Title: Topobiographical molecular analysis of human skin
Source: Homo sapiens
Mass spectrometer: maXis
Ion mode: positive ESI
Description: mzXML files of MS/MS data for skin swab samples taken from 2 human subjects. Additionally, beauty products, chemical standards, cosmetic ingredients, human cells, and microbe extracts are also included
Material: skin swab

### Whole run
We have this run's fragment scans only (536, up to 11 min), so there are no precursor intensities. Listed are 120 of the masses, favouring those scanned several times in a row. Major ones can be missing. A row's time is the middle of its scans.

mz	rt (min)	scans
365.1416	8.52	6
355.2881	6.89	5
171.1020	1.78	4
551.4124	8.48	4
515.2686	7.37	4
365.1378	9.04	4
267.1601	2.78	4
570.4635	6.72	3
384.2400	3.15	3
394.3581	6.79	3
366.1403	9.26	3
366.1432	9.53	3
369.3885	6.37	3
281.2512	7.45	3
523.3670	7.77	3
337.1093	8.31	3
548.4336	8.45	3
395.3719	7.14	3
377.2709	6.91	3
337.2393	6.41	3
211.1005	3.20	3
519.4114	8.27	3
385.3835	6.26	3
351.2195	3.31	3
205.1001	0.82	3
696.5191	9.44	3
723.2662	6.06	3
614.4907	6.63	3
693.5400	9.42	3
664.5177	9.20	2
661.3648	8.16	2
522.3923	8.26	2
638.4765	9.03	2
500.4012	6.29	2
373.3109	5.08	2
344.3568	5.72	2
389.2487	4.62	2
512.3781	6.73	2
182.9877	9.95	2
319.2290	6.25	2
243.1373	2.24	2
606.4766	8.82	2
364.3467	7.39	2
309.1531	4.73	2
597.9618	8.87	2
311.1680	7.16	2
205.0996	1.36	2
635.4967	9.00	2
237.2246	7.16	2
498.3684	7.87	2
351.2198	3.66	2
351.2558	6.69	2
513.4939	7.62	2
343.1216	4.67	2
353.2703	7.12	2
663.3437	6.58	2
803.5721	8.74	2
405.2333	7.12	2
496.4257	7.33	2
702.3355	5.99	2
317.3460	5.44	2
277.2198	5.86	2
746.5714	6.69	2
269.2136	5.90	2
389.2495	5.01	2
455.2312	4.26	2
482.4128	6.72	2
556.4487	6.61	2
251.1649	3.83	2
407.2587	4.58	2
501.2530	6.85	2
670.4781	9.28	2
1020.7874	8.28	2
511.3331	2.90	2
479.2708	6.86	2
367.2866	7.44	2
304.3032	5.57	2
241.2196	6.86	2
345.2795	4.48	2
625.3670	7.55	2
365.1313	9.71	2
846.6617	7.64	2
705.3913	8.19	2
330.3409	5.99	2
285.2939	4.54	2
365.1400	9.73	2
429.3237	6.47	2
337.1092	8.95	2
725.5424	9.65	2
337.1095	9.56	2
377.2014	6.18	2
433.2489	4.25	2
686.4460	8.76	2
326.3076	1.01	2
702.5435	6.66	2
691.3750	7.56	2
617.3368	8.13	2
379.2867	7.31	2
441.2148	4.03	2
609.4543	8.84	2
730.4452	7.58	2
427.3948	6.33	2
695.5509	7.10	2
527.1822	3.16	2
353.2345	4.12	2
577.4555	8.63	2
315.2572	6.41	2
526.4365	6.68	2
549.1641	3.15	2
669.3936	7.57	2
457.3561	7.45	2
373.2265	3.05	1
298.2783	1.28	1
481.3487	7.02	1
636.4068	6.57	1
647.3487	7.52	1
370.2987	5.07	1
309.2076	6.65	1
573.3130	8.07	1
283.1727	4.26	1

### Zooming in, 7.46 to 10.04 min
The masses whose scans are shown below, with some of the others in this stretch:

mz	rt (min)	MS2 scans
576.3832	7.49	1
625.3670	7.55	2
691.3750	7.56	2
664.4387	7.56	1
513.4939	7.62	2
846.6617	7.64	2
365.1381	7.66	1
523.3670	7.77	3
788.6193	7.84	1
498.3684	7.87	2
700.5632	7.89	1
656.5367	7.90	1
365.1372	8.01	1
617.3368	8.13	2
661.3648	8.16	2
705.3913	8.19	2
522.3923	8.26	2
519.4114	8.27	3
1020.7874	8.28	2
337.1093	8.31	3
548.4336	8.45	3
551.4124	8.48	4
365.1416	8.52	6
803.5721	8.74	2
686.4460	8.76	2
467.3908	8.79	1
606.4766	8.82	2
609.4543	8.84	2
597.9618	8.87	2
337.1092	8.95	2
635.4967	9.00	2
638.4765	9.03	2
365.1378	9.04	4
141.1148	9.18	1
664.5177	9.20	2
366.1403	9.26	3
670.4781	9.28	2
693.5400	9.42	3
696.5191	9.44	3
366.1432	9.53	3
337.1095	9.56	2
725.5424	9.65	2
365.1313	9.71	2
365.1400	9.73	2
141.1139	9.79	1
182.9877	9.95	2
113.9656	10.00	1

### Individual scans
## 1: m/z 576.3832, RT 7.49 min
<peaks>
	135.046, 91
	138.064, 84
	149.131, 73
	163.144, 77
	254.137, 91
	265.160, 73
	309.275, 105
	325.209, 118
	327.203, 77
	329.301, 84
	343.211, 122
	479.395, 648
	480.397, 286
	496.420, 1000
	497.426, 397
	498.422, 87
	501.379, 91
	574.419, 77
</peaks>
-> Best ion formula, uncertain: C26H58NO10S+.

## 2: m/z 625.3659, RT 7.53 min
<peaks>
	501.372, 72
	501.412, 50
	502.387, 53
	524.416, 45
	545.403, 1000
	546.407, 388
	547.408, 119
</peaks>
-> C28H58NaO11S+; most likely C28H58O11S as [M+Na]+. No structure assigned. Estimated probability 0.81.
Annotated peaks: 545.403 C28H58NaO8+ (loss of SO3); 501.372 C26H54NaO7+ (loss of C2H4O4S)
Chance of each structure for C28H58O11S [M+Na]+: 0.51 CCCCCCCCCCCCCCOCCOCCOCCOCCOCCOCCOCCOS(=O)(=O)O; 0.49 other

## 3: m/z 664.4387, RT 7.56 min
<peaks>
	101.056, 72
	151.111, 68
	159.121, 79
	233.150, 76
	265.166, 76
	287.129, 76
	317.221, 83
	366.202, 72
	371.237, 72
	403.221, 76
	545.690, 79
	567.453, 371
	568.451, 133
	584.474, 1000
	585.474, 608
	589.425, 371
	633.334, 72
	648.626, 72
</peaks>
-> Best ion formula, uncertain: C32H67KNO10+. Another ion of the same compound would help confirm this.

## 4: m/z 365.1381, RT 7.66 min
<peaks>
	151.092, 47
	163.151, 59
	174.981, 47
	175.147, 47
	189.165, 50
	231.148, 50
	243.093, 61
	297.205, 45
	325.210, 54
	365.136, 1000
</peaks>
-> Composition C20H22NaO5+; not identified further. Another ion of the same compound would help confirm this.

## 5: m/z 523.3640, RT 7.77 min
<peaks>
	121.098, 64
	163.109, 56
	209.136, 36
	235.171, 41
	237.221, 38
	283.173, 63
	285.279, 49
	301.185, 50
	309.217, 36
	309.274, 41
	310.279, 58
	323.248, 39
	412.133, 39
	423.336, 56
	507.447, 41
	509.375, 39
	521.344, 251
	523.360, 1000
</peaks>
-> Best ion formula, uncertain: C28H52NaO7+. Another ion of the same compound would help confirm this.

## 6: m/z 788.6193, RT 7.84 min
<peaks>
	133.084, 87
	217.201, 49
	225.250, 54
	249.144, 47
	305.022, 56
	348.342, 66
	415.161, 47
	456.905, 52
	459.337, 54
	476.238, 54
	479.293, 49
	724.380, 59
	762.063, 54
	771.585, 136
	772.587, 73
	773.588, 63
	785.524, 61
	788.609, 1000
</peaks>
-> Best ion formula, uncertain: C44H87NO8P+. A better scan would help confirm this.

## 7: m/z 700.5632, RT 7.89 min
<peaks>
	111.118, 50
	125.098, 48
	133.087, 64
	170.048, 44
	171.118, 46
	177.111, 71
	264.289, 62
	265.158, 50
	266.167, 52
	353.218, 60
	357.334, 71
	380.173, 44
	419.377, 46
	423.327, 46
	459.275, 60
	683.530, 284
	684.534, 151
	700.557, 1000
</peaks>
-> Best ion formula, uncertain: C36H78NO11+. A better scan would help confirm this. Estimated probability 0.79.
Annotated peaks: 700.557 C36H78NO11+ (precursor); 683.530 C36H75O11+ (loss of NH3); 459.275 C20H43O11+; 423.327 C22H47O7+; 357.334 C22H45O3+; 265.158 C19H21O+; 177.111 C8H17O4+; 133.087 C6H13O3+

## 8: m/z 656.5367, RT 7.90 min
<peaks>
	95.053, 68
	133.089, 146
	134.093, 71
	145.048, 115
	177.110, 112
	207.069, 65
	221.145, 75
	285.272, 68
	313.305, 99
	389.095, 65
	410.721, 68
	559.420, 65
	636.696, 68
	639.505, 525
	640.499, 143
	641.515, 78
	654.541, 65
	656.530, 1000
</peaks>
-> Best ion formula, uncertain: C34H74NO10+. A better scan would help confirm this. Estimated probability 0.67.
Annotated peaks: 656.530 C34H74NO10+ (precursor); 640.499 C33H70NO10+ (loss of CH4); 639.505 C34H71O10+ (loss of NH3); 313.305 C20H41O2+; 145.048 C6H9O4+

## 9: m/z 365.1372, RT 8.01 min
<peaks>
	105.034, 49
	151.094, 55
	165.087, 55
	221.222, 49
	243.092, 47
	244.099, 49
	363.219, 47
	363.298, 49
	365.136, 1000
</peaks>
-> Best ion formula, uncertain: C20H22NaO5+. Another ion of the same compound would help confirm this.

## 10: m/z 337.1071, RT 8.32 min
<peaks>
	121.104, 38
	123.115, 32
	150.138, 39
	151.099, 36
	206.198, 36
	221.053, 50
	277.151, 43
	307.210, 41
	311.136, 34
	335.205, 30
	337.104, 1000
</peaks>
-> Best ion formula, uncertain: C18H18NaO5+. Another ion of the same compound would help confirm this.

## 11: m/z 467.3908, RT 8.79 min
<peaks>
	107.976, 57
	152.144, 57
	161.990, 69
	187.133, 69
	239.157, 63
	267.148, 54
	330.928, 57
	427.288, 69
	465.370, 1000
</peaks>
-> Best ion formula, uncertain: C28H52NO4+. What was isolated is the M+1 isotope of that ion.

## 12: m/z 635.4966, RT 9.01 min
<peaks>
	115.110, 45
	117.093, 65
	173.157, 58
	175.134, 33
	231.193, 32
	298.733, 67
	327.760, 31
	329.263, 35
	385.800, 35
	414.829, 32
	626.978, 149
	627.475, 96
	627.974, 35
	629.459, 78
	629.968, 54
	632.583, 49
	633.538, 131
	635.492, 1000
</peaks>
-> Best ion formula, uncertain: C37H67N2O6+. Another ion of the same compound would help confirm this.

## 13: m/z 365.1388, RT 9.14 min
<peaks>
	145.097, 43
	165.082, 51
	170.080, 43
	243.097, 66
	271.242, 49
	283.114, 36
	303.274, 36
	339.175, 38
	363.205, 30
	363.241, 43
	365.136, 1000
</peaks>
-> Best ion formula, uncertain: C20H22NaO5+. A better scan would help confirm this.

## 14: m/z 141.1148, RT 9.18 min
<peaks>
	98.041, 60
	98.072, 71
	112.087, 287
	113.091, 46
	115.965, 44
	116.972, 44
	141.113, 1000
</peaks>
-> C6H13N4+; most likely C6H12N4 as [M+H]+. No structure assigned. Estimated probability 0.89.
Annotated peaks: 141.113 C6H13N4+ (precursor); 112.087 C5H10N3+ (loss of CH3N); 98.072 C4H8N3+ (loss of C2H5N)
Chance of each structure for C6H12N4 [M+H]+: 0.26 Methenamine, C1N2CN3CN1CN(C2)C3; 0.15 1,3,5,7-tetrazatricyclo[5.1.1.13,5]decane, C1N2CN1CN1CN(C1)C2; 0.05 1,3,5-triazatricyclo[3.3.1.03,7]nonan-7-amine, NC12CN3CN(CN1C3)C2; 0.54 other

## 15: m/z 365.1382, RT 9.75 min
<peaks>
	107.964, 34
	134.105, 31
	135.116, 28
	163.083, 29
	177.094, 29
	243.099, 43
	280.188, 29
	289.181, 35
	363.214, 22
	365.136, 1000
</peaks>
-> Best ion formula, uncertain: C20H22NaO5+. Another ion of the same compound would help confirm this.

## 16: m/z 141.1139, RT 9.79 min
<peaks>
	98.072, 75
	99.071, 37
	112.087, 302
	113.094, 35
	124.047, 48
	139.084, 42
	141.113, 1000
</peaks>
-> Best ion formula, uncertain: C6H13N4+. Estimated probability 0.55.
Annotated peaks: 141.113 C6H13N4+ (precursor); 112.087 C5H10N3+ (loss of CH3N); 98.072 C4H8N3+ (loss of C2H5N)
Chance of each structure for C6H12N4 [M+H]+: 0.11 Methenamine, C1N2CN3CN1CN(C2)C3; 0.05 1,3,5,7-tetrazatricyclo[5.1.1.13,5]decane, C1N2CN1CN1CN(C1)C2; 0.84 other

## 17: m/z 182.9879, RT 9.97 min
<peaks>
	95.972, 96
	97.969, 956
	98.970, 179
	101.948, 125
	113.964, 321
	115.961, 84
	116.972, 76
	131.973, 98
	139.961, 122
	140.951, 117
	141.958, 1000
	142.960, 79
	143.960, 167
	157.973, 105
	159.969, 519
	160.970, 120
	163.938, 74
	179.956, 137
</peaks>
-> Reads as inorganic or metal-containing ion. Estimated probability 0.80.

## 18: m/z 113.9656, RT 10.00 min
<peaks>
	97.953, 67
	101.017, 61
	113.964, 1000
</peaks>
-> Reads as inorganic or metal-containing ion. A better scan would help confirm this. Estimated probability 0.74.

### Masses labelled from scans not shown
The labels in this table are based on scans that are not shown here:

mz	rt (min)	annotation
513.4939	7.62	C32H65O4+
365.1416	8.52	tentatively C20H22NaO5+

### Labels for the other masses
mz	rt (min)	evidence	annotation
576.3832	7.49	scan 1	tentatively C26H58NO10S+
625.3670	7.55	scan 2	probably C28H58O11S [M+Na]+
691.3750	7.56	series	probably a PEG-type polymer or detergent, one of a series 44.026 Da apart in neutral mass
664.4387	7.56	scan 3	tentatively C32H67KNO10+
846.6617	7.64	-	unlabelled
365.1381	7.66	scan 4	probably C20H22NaO5+
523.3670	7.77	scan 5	tentatively C28H52NaO7+
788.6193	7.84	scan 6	tentatively C44H87NO8P+
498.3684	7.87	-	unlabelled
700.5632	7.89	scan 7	tentatively C36H78NO11+
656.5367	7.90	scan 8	tentatively C34H74NO10+
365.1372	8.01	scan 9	tentatively C20H22NaO5+
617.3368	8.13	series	probably a PEG-type polymer or detergent, one of a series 44.026 Da apart in neutral mass
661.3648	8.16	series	probably a PEG-type polymer or detergent, one of a series 44.026 Da apart in neutral mass
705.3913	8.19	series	probably a PEG-type polymer or detergent, one of a series 44.026 Da apart in neutral mass
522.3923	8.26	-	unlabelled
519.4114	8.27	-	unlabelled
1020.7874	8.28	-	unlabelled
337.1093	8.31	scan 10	tentatively C18H18NaO5+
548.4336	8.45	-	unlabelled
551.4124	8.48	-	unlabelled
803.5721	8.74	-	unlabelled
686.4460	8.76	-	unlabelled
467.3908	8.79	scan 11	perhaps an isotope peak of C28H52NO4+
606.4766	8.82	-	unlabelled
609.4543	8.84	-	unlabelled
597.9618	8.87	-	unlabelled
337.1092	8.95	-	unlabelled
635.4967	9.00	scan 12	tentatively C37H67N2O6+
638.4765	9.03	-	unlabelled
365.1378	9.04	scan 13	tentatively C20H22NaO5+
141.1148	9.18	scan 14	probably C6H12N4 [M+H]+
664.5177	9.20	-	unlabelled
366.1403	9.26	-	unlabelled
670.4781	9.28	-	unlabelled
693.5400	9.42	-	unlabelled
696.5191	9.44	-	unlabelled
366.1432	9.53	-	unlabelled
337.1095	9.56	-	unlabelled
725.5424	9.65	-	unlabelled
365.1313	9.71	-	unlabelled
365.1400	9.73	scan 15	tentatively C20H22NaO5+
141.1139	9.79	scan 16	tentatively C6H13N4+
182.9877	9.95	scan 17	probably an inorganic or metal-containing ion
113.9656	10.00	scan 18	probably an inorganic or metal-containing ion